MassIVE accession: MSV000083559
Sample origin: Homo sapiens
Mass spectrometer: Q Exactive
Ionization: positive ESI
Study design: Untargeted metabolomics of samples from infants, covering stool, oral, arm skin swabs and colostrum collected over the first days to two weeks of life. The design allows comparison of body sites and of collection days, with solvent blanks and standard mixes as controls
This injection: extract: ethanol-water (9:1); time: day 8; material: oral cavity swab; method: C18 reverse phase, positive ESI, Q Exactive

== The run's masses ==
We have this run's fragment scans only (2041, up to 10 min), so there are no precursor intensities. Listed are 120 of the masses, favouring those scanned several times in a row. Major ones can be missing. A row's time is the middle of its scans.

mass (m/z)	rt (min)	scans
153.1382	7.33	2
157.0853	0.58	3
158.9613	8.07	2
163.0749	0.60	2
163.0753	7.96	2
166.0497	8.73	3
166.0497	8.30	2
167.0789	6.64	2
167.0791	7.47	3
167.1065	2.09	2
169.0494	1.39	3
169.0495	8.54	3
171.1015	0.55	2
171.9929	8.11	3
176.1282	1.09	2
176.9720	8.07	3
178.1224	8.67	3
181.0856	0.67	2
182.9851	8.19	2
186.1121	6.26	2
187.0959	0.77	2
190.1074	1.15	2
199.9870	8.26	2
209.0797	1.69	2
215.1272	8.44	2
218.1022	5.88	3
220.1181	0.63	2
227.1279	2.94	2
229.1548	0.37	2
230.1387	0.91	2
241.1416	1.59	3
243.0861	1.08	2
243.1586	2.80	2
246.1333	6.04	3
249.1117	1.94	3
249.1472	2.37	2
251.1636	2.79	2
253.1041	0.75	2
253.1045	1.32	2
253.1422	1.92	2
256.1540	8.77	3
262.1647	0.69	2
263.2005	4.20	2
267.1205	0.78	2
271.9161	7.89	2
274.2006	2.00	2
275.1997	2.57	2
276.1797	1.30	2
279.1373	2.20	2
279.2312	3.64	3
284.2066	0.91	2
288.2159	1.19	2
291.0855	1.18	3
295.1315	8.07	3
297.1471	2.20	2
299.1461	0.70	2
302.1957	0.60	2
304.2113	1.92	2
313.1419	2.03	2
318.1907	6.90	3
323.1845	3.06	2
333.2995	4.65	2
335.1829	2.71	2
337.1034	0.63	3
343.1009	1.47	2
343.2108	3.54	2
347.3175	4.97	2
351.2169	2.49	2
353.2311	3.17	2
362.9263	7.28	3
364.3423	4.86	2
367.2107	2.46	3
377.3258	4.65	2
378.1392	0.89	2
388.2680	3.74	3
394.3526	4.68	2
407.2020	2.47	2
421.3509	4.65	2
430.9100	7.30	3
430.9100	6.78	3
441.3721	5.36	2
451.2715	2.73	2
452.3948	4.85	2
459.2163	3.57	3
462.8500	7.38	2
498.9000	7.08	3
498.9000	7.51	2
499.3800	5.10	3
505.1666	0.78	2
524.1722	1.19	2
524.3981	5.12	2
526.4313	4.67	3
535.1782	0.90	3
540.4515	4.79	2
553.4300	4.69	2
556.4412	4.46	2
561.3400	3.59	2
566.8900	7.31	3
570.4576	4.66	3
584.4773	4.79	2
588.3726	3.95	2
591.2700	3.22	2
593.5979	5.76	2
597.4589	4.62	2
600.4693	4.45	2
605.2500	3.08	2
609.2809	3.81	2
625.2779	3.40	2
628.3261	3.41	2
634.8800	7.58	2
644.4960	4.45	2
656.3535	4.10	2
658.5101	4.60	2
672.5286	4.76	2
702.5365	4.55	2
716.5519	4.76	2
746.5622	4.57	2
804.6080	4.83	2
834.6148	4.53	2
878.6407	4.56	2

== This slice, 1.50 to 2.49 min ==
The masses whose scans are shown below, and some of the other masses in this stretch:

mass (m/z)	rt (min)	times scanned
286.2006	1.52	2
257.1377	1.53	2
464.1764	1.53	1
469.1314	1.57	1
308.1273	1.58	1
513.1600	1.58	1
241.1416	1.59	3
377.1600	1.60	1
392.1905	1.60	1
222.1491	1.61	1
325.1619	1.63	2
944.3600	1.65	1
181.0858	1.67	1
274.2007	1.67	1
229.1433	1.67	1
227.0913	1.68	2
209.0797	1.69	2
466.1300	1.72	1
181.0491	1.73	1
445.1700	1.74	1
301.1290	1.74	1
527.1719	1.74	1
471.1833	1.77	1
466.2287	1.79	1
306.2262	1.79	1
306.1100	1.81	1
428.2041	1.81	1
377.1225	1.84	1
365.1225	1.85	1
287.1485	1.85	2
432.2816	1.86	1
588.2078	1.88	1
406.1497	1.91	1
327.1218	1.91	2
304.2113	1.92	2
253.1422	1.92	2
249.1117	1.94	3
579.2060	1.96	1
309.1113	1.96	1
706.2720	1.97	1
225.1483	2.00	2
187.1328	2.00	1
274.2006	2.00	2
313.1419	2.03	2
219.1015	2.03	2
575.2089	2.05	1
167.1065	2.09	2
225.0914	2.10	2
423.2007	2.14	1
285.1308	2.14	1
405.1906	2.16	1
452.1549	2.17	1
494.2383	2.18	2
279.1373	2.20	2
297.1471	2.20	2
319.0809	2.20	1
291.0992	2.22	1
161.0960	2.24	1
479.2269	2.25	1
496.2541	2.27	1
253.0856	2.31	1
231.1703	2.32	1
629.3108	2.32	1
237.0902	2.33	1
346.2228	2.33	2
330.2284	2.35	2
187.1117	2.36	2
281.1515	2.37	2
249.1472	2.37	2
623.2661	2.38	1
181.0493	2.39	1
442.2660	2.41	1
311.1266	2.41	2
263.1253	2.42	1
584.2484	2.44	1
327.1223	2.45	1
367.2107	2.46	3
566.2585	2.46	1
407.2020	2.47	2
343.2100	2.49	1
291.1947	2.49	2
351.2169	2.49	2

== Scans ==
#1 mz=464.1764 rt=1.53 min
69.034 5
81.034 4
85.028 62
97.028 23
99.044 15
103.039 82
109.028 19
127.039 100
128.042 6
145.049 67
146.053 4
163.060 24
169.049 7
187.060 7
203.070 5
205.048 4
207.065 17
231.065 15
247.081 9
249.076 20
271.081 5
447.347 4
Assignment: Tentatively COc1cc(OC2OC(COC(=O)CC(C)(O)CC(=O)O)C(O)C(O)C2O)ccc1O or a related isomer (C19H26O12, [M+NH4]+).
Fragment ions: 69.034 C4H5O+; 81.034 C5H5O+; 85.028 C4H5O2+; 97.028 C5H5O2+; 99.044 C5H7O2+; 103.039 C4H7O3+; 109.028 C6H5O2+; 127.039 C6H7O3+; 145.049 C6H9O4+; 163.060 C6H11O5+; 169.049 C8H9O4+; 187.060 C8H11O5+; 203.070 C12H11O3+; 205.048 C11H9O4+; 207.065 C11H11O4+; 231.065 C13H11O4+; 247.081 C10H15O7+; 249.076 C13H13O5+; 271.081 C12H15O7+
Possible structures for C19H26O12 [M+NH4]+ (probability): 0.28 COc1cc(OC2OC(COC(=O)CC(C)(O)CC(=O)O)C(O)C(O)C2O)ccc1O; 0.72 none of these

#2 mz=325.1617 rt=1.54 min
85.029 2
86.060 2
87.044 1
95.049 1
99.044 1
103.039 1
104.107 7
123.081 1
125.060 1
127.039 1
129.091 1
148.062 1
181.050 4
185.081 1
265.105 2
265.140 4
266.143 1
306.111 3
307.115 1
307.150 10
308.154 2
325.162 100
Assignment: C15H26NaO6+; most likely C15H26O6 as [M+Na]+. No structure assigned. A better scan would help confirm this.
Fragment ions: 85.029 C4H5O2+; 87.044 C4H7O2+; 95.049 C6H7O+; 99.044 C5H7O2+; 103.039 C4H7O3+; 125.060 C7H9O2+; 127.039 C6H7O3+; 129.091 C7H13O2+; 185.081 C9H13O4+; 265.105 C12H18NaO5+; 265.140 C13H22NaO4+; 307.150 C15H24NaO5+; 325.162 C15H26NaO6+ precursor

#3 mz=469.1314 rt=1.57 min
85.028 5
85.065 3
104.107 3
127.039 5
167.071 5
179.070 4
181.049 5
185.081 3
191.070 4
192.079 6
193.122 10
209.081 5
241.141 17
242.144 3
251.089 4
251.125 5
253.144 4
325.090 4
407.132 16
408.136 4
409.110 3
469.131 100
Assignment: Elutes with scan 1, and together they fit one molecule, C19H26O12, as [M+NH4]+ there and [M+Na]+ here. Tentatively COc1cc(OC2OC(COC(=O)CC(C)(O)CC(=O)O)C(O)C(O)C2O)ccc1O or a related isomer (C19H26O12, [M+Na]+).
Fragment ions: 85.028 C4H5O2+; 85.065 C5H9O+; 127.039 C6H7O3+; 167.071 C9H11O3+; 179.070 C10H11O3+; 181.049 C9H9O4+; 185.081 C9H13O4+; 191.070 C11H11O3+; 193.122 C12H17O2+; 209.081 C11H13O4+; 241.141 C11H22NaO4+; 251.125 C12H20NaO4+; 253.144 C14H21O4+; 407.132 C18H24NaO9+; 409.110 C17H22NaO10+; 469.131 C19H26NaO12+ precursor
Possible structures for C19H26O12 [M+Na]+ (probability): 0.41 COc1cc(OC2OC(COC(=O)CC(C)(O)CC(=O)O)C(O)C(O)C2O)ccc1O; 0.59 none of these

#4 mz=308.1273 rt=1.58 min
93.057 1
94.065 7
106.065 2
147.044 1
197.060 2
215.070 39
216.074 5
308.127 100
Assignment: Ranked ion formulas (unconfirmed): C19H18NO3+ 0.90; C11H22N3O5S+ 0.10. If right, neutral C19H17NO3, [M+H]+. Assuming C19H18NO3+: peaks explained: 215.070 C13H11O3+, 197.060 C13H9O2+, 106.065 C7H8N+, 94.065 C6H8N+. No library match.

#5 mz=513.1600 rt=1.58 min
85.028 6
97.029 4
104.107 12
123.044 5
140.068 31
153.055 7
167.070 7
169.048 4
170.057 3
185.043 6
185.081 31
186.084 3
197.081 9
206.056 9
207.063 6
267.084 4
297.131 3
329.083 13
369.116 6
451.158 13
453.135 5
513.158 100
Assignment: C21H30NaO13+; most likely C21H30O13 as [M+Na]+. No structure assigned. A better scan would help confirm this.
Fragment ions: 85.028 C4H5O2+; 97.029 C5H5O2+; 123.044 C7H7O2+; 153.055 C8H9O3+; 167.070 C9H11O3+; 169.048 C6H10NaO4+; 185.081 C9H13O4+; 197.081 C10H13O4+; 207.063 C9H12NaO4+; 267.084 C11H16NaO6+; 329.083 C12H18NaO9+; 451.158 C20H28NaO10+; 453.135 C19H26NaO11+; 513.158 C21H30NaO13+ precursor

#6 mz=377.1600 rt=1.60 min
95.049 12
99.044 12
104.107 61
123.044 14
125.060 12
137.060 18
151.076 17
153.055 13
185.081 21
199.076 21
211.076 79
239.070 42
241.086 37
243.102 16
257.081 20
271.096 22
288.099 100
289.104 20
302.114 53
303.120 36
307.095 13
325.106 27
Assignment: C20H25O7+; most likely C20H24O7 as [M+H]+. No structure assigned.
Fragment ions: 95.049 C6H7O+; 99.044 C5H7O2+; 123.044 C7H7O2+; 125.060 C7H9O2+; 137.060 C8H9O2+; 151.076 C9H11O2+; 153.055 C8H9O3+; 185.081 C9H13O4+; 199.076 C13H11O2+; 211.076 C14H11O2+; 241.086 C15H13O3+; 243.102 C15H15O3+; 257.081 C15H13O4+; 271.096 C16H15O4+; 303.120 C17H19O5+; 307.095 C19H15O4+; 325.106 C19H17O5+

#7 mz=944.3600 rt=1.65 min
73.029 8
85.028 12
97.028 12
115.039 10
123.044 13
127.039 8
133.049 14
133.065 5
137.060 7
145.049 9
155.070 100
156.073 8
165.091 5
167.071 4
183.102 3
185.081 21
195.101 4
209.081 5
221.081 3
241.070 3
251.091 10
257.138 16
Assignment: Low-mass fragments fit 115.039 C5H7O3+, 85.028 C4H5O2+, 73.029 C3H5O2+. Formula: undetermined. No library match.

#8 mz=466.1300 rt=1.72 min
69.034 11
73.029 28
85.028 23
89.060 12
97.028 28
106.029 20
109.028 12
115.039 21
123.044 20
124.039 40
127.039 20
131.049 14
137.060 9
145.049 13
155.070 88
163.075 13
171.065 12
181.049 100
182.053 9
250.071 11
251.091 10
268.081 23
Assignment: Low-mass fragments fit 115.039 C5H7O3+, 89.060 C4H9O2+, 85.028 C4H5O2+, 73.029 C3H5O2+. Ranked ion formulas (unconfirmed): C16H24N3O13+ 0.20. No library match.

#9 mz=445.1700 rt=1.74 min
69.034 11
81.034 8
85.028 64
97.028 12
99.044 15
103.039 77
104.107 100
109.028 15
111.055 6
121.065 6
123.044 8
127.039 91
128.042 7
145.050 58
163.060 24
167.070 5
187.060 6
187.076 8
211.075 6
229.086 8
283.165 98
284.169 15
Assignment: C20H29O11+; most likely C20H28O11 as [M+H]+. No structure assigned. Likely class: Saccharolipids.
Fragment ions: 69.034 C4H5O+; 81.034 C5H5O+; 85.028 C4H5O2+; 97.028 C5H5O2+; 99.044 C5H7O2+; 103.039 C4H7O3+; 109.028 C6H5O2+; 121.065 C8H9O+; 123.044 C7H7O2+; 127.039 C6H7O3+; 145.050 C6H9O4+; 163.060 C6H11O5+; 167.070 C9H11O3+; 187.060 C8H11O5+; 187.076 C12H11O2+; 211.075 C14H11O2+; 229.086 C14H13O3+
Possible structures for C20H28O11 [M+H]+ (probability): 0.21 CC(O)(CC(=O)O)CC(=O)OCC1OC(OCCc2ccc(O)cc2)C(O)C(O)C1O (in silico); 0.04 CC(O)(CC(=O)O)CC(=O)OCC1OC(Oc2ccc(CCO)cc2)C(O)C(O)C1O; 0.75 none of these

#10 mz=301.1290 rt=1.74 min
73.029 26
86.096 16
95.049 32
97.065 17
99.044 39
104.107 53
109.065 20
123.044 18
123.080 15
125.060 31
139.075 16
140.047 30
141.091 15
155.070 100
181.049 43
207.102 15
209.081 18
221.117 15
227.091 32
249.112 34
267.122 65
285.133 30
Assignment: Losses from the precursor: C6H10O4 to 155.070, C6H10O5 to 139.075. Low-mass fragments fit 104.107 C5H14NO+, 86.096 C5H12N+, 73.029 C3H5O2+. Ranked ion formulas (unconfirmed): C15H17N4O3+ 0.41. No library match.

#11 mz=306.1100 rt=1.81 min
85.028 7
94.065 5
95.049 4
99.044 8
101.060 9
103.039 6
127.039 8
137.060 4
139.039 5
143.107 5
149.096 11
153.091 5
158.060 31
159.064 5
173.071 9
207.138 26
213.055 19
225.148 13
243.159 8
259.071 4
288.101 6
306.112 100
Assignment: Losses from the precursor: H2O to 288.101. Low-mass fragments fit 103.039 C4H7O3+, 94.065 C6H8N+, 85.028 C4H5O2+. Ranked ion formulas (unconfirmed): C11H20N3O5S+ 0.15. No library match.

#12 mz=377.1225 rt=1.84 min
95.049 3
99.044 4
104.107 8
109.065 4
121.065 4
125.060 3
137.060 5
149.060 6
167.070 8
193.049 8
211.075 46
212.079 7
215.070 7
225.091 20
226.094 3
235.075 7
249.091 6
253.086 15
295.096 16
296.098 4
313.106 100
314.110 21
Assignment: C19H21O8+; most likely C19H20O8 as [M+H]+. No structure assigned.
Fragment ions: 99.044 C5H7O2+; 121.065 C8H9O+; 137.060 C8H9O2+; 149.060 C9H9O2+; 167.070 C9H11O3+; 193.049 C10H9O4+; 211.075 C14H11O2+; 215.070 C13H11O3+; 225.091 C15H13O2+; 235.075 C16H11O2+; 249.091 C17H13O2+; 253.086 C16H13O3+; 295.096 C18H15O4+; 313.106 C18H17O5+

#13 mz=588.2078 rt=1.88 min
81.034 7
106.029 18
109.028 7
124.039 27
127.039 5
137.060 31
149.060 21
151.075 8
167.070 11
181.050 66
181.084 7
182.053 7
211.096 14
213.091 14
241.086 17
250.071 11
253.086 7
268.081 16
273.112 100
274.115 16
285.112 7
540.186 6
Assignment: Ranked ion formulas (unconfirmed): C29H34NO12+ 0.31. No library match.

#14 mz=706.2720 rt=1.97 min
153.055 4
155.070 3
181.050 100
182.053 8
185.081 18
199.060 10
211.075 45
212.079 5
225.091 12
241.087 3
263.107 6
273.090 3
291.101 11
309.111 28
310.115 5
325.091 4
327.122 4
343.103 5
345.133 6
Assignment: Best ion formula, uncertain: C34H44NO15+.
Fragment ions: 153.055 C8H9O3+; 181.050 C9H9O4+; 185.081 C9H13O4+; 199.060 C9H11O5+; 211.075 C14H11O2+; 225.091 C15H13O2+; 263.107 C18H15O2+; 291.101 C19H15O3+; 309.111 C19H17O4+; 325.091 C15H17O8+; 327.122 C19H19O5+; 343.103 C15H19O9+; 345.133 C19H21O6+

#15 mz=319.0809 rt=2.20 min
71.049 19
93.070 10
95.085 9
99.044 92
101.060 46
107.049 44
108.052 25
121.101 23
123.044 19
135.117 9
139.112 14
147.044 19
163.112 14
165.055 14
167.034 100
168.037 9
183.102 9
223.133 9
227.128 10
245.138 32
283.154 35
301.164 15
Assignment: C16H15O7+; most likely C16H14O7 as [M+H]+. No structure assigned. Likely class: Flavonoids.
Fragment ions: 71.049 C4H7O+; 93.070 C7H9+; 99.044 C5H7O2+; 101.060 C5H9O2+; 107.049 C7H7O+; 123.044 C7H7O2+; 147.044 C9H7O2+; 165.055 C9H9O3+; 167.034 C8H7O4+
Possible structures for C16H14O7 [M+H]+ (probability): 0.09 O=Cc1c(O)cc(O)c2c1OC(c1ccc(O)c(O)c1)C(O)C2; 0.08 O=Cc1c(O)cc2c(c1O)CC(O)C(c1ccc(O)c(O)c1)O2; 0.83 none of these

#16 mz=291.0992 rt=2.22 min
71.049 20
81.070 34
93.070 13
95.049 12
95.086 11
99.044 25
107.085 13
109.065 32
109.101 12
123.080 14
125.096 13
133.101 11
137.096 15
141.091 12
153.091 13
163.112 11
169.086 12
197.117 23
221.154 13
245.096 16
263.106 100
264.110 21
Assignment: Low-mass fragments fit 133.101 C10H13+, 109.101 C8H13+, 107.085 C8H11+, 95.086 C7H11+, 93.070 C7H9+, 81.070 C6H9+. Ranked ion formulas (unconfirmed): C19H15O3+ 0.49; C13H20ClO5+ 0.17. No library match.

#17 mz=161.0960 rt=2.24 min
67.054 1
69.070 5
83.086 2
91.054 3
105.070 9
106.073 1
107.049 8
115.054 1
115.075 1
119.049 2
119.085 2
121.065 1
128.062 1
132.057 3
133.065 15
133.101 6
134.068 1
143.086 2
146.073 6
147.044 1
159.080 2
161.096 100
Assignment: Ion formula C11H13O+; adduct and structure open.
Fragment ions: 67.054 C5H7+; 69.070 C5H9+; 91.054 C7H7+; 105.070 C8H9+; 107.049 C7H7O+; 115.054 C9H7+; 119.049 C8H7O+; 119.085 C9H11+; 121.065 C8H9O+; 133.065 C9H9O+; 133.101 C10H13+; 143.086 C11H11+; 161.096 C11H13O+ precursor

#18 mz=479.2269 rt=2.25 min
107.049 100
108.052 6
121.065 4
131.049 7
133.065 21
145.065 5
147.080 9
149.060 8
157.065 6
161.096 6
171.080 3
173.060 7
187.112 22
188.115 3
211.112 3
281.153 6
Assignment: Tentatively OCC1OC(OC(CCc2ccc(O)cc2)CC(O)CCc2ccc(O)cc2)C(O)C(O)C1O or a related isomer (C25H34O9, [M+H]+).
Fragment ions: 107.049 C7H7O+; 121.065 C8H9O+; 131.049 C9H7O+; 133.065 C9H9O+; 145.065 C10H9O+; 147.080 C10H11O+; 149.060 C9H9O2+; 157.065 C11H9O+; 161.096 C11H13O+; 173.060 C11H9O2+; 187.112 C13H15O+; 281.153 C19H21O2+

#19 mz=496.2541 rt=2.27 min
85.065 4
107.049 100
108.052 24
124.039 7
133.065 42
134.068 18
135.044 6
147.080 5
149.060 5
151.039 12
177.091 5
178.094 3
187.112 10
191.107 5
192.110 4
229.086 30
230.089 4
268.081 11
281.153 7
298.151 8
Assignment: Comes out with scan 18, and the two masses fit one molecule, C25H34O9, as [M+H]+ there and [M+NH4]+ here. That would make the ion C25H38NO9+.
Fragment ions: 85.065 C5H9O+; 107.049 C7H7O+; 133.065 C9H9O+; 135.044 C8H7O2+; 147.080 C10H11O+; 149.060 C9H9O2+; 151.039 C8H7O3+; 177.091 C11H13O2+; 187.112 C13H15O+; 191.107 C12H15O2+; 229.086 C14H13O3+; 268.081 C12H14NO6+; 298.151 C11H24NO8+
Possible structures for C25H34O9 [M+NH4]+ (probability): 0.52 OCC1OC(OC(CCc2ccc(O)cc2)CC(O)CCc2ccc(O)cc2)C(O)C(O)C1O; 0.06 OCC1OC(OC(CCc2ccc(O)cc2)C(O)CCCc2ccc(O)cc2)C(O)C(O)C1O; 0.42 none of these

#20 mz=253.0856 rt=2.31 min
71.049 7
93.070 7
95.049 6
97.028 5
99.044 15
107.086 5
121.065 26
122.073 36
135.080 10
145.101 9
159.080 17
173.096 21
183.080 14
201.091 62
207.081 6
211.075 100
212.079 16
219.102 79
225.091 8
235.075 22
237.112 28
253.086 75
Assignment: C16H13O3+; most likely C16H12O3 as [M+H]+. No structure assigned.

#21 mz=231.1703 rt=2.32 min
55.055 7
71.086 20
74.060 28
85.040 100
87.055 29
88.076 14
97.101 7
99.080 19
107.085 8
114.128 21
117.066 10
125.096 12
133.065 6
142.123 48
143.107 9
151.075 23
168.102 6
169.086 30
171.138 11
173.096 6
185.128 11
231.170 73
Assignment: C11H23N2O3+; most likely C11H22N2O3 as [M+H]+. No structure assigned.
Fragment ions: 55.055 C4H7+; 71.086 C5H11+; 74.060 C3H8NO+; 85.040 C3H5N2O+; 87.055 C3H7N2O+; 88.076 C4H10NO+; 97.101 C7H13+; 99.080 C6H11O+; 107.085 C8H11+; 114.128 C7H16N+; 117.066 C4H9N2O2+; 142.123 C8H16NO+; 143.107 C8H15O2+; 168.102 C9H14NO2+; 171.138 C10H19O2+; 185.128 C9H17N2O2+; 231.170 C11H23N2O3+ precursor

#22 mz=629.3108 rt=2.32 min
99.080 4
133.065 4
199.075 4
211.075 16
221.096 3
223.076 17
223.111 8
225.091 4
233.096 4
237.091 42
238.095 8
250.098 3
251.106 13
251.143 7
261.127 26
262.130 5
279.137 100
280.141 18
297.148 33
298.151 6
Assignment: Ion formula C38H45O8+; adduct and structure open.
Fragment ions: 199.075 C13H11O2+; 211.075 C14H11O2+; 223.076 C15H11O2+; 223.111 C16H15O+; 225.091 C15H13O2+; 237.091 C16H13O2+; 251.106 C17H15O2+; 251.143 C18H19O+; 261.127 C19H17O+; 279.137 C19H19O2+; 297.148 C19H21O3+

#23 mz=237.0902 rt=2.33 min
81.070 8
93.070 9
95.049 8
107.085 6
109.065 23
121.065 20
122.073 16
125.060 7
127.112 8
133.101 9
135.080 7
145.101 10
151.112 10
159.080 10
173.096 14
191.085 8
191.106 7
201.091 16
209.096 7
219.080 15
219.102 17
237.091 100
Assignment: Best ion formula, uncertain: C16H13O2+.

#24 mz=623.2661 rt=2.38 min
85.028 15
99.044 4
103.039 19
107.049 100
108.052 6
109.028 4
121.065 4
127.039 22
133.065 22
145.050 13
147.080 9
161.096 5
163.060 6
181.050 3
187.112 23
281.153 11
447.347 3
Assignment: C31H43O13+; most likely C31H42O13 as [M+H]+. No structure assigned.
Fragment ions: 85.028 C4H5O2+; 99.044 C5H7O2+; 103.039 C4H7O3+; 107.049 C7H7O+; 127.039 C6H7O3+; 133.065 C9H9O+; 145.050 C6H9O4+; 147.080 C10H11O+; 161.096 C11H13O+; 163.060 C6H11O5+; 187.112 C13H15O+; 281.153 C19H21O2+

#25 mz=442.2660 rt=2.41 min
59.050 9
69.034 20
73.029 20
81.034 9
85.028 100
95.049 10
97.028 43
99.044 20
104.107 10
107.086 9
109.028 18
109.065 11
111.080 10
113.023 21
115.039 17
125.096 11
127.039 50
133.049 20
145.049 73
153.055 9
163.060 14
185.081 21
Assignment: [M+NH4]+ of C19H36O10; probably CCCCCCCCOC1OC(COC2OCC(O)C(O)C2O)C(O)C(O)C1O or a near isomer. Likely class: Fatty Acyls.
Fragment ions: 59.050 C3H7O+; 69.034 C4H5O+; 73.029 C3H5O2+; 81.034 C5H5O+; 85.028 C4H5O2+; 95.049 C6H7O+; 97.028 C5H5O2+; 99.044 C5H7O2+; 107.086 C8H11+; 109.028 C6H5O2+; 109.065 C7H9O+; 111.080 C7H11O+; 113.023 C5H5O3+; 115.039 C5H7O3+; 127.039 C6H7O3+; 133.049 C5H9O4+; 145.049 C6H9O4+; 153.055 C8H9O3+; 163.060 C6H11O5+; 185.081 C9H13O4+
Possible structures for C19H36O10 [M+NH4]+ (probability): 0.14 CCCCCCCCOC1OC(COC2OCC(O)C(O)C2O)C(O)C(O)C1O; 0.86 none of these

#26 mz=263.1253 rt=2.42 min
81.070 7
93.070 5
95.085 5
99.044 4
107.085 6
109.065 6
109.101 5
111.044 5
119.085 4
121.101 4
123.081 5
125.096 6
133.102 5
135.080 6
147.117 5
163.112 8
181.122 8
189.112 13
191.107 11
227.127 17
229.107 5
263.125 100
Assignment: Ion formula C13H20NaO4+; adduct and structure open. Another ion of the same compound would help confirm this.
Fragment ions: 81.070 C6H9+; 93.070 C7H9+; 95.085 C7H11+; 99.044 C5H7O2+; 107.085 C8H11+; 109.065 C7H9O+; 109.101 C8H13+; 111.044 C6H7O2+; 119.085 C9H11+; 133.102 C10H13+; 135.080 C9H11O+; 147.117 C11H15+; 163.112 C11H15O+; 181.122 C11H17O2+; 189.112 C9H17O4+; 191.107 C12H15O2+; 227.127 C12H19O4+; 263.125 C13H20NaO4+ precursor

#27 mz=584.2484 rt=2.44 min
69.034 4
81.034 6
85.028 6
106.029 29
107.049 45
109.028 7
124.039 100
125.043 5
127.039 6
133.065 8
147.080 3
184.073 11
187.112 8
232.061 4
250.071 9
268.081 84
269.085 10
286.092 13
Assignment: Ion formula C31H38NO10+; adduct and structure open.
Fragment ions: 81.034 C5H5O+; 85.028 C4H5O2+; 106.029 C6H4NO+; 107.049 C7H7O+; 109.028 C6H5O2+; 124.039 C6H6NO2+; 127.039 C6H7O3+; 133.065 C9H9O+; 187.112 C13H15O+; 250.071 C12H12NO5+; 268.081 C12H14NO6+; 286.092 C12H16NO7+

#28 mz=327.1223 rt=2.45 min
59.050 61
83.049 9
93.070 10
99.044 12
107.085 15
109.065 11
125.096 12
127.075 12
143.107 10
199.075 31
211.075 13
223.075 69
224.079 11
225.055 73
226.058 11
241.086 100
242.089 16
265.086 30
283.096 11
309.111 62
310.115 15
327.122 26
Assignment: Ion formula C19H19O5+; adduct and structure open.
Fragment ions: 59.050 C3H7O+; 83.049 C5H7O+; 93.070 C7H9+; 99.044 C5H7O2+; 107.085 C8H11+; 109.065 C7H9O+; 127.075 C7H11O2+; 199.075 C13H11O2+; 211.075 C14H11O2+; 223.075 C15H11O2+; 225.055 C14H9O3+; 241.086 C15H13O3+; 265.086 C17H13O3+; 283.096 C17H15O4+; 309.111 C19H17O4+; 327.122 C19H19O5+ precursor

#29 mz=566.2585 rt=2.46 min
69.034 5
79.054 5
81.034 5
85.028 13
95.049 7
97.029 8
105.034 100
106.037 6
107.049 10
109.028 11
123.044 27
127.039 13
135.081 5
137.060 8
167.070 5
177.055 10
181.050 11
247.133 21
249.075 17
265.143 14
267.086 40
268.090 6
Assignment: C28H40NO11+; most likely C28H36O11 as [M+NH4]+. No structure assigned.
Fragment ions: 69.034 C4H5O+; 79.054 C6H7+; 81.034 C5H5O+; 85.028 C4H5O2+; 95.049 C6H7O+; 97.029 C5H5O2+; 105.034 C7H5O+; 107.049 C7H7O+; 109.028 C6H5O2+; 123.044 C7H7O2+; 127.039 C6H7O3+; 135.081 C9H11O+; 137.060 C8H9O2+; 167.070 C9H11O3+; 177.055 C10H9O3+; 181.050 C9H9O4+; 247.133 C15H19O3+; 249.075 C13H13O5+; 265.143 C15H21O4+; 267.086 C13H15O6+

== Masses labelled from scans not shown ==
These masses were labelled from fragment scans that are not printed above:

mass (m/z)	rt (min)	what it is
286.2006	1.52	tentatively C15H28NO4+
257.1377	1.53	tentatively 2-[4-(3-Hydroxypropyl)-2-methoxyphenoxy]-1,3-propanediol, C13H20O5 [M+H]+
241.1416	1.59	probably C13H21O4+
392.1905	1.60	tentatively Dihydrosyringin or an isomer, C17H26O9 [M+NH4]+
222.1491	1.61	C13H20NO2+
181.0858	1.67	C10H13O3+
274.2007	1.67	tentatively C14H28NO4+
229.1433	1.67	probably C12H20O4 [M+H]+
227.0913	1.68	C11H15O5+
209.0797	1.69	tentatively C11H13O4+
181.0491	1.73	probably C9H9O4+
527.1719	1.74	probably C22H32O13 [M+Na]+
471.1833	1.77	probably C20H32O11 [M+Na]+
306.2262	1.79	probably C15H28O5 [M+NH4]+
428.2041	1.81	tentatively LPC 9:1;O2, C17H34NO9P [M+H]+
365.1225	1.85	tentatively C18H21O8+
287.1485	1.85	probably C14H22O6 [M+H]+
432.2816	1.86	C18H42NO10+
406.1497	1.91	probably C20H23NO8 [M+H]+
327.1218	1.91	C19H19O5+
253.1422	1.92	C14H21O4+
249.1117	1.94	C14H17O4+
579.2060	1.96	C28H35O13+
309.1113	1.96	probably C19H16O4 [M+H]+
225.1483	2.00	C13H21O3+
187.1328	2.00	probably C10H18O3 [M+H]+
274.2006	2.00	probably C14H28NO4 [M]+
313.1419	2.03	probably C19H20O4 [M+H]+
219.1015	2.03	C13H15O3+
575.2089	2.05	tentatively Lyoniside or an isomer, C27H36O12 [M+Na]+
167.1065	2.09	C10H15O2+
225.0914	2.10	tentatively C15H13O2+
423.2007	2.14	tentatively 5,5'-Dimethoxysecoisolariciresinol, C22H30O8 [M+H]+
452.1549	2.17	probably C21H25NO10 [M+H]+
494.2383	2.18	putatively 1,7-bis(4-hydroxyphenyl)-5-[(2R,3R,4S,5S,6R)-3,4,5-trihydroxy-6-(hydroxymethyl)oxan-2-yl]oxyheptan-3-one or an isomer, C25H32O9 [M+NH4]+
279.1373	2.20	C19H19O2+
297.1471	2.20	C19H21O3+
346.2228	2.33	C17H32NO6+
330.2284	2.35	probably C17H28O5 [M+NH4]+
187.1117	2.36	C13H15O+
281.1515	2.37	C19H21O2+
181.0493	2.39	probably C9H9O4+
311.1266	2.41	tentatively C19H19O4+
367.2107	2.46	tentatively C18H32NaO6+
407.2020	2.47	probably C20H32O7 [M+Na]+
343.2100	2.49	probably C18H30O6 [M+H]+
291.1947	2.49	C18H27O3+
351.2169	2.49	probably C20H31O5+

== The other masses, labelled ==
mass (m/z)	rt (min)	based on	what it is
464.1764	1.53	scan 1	tentatively COc1cc(OC2OC(COC(=O)CC(C)(O)CC(=O)O)C(O)C(O)C2O)ccc1O or an isomer, C19H26O12 [M+NH4]+
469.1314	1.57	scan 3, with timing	probably [M+Na]+ of the molecule that gives 464.1764 (C19H26O12)
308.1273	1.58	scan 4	unknown
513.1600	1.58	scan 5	probably C21H30O13 [M+Na]+
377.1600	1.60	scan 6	probably C20H24O7 [M+H]+
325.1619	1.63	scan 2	probably C15H26O6 [M+Na]+
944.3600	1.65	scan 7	unknown
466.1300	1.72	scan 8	unknown
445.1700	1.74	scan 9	probably C20H28O11 [M+H]+
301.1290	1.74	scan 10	unknown
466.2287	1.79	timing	probably [M+NH4]+ of the molecule that gives 471.1833 (C20H32O11)
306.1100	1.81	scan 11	unknown
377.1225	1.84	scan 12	probably C19H20O8 [M+H]+
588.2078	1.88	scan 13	unknown
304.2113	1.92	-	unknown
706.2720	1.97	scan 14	tentatively C34H44NO15+
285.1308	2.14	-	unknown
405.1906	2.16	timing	probably [M+H-H2O]+ of the molecule that gives 423.2007 (tentatively 5,5'-Dimethoxysecoisolariciresinol)
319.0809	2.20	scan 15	probably C16H14O7 [M+H]+
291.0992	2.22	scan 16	unknown
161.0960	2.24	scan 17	C11H13O+
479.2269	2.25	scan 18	tentatively OCC1OC(OC(CCc2ccc(O)cc2)CC(O)CCc2ccc(O)cc2)C(O)C(O)C1O or an isomer, C25H34O9 [M+H]+
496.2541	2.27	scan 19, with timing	probably [M+NH4]+ of the molecule that gives 479.2269 (C25H34O9)
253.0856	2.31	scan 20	probably C16H12O3 [M+H]+
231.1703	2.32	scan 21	probably C11H22N2O3 [M+H]+
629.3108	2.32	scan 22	C38H45O8+
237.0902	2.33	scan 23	tentatively C16H13O2+
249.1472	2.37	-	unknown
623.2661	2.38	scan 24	probably C31H42O13 [M+H]+
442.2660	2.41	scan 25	likely CCCCCCCCOC1OC(COC2OCC(O)C(O)C2O)C(O)C(O)C1O or an isomer, C19H36O10 [M+NH4]+
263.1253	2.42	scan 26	probably C13H20NaO4+
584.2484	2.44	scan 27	C31H38NO10+
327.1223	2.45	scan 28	C19H19O5+
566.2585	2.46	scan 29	probably C28H36O11 [M+NH4]+

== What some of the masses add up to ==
- At 1.53 min, 2 masses probably come from one molecule, tentatively COc1cc(OC2OC(COC(=O)CC(C)(O)CC(=O)O)C(O)C(O)C2O)ccc1O or an isomer (C19H26O12): 464.1764 [M+NH4]+ and 469.1314 [M+Na]+.
- At 1.77 min, 2 masses probably come from one molecule, C20H32O11: 471.1833 [M+Na]+ and 466.2287 [M+NH4]+.
- At 2.14 min, 2 masses probably come from one molecule, tentatively 5,5'-Dimethoxysecoisolariciresinol (C22H30O8): 423.2007 [M+H]+ and 405.1906 [M+H-H2O]+.
- At 2.25 min, 2 masses probably come from one molecule, tentatively OCC1OC(OC(CCc2ccc(O)cc2)CC(O)CCc2ccc(O)cc2)C(O)C(O)C1O or an isomer (C25H34O9): 479.2269 [M+H]+ and 496.2541 [M+NH4]+.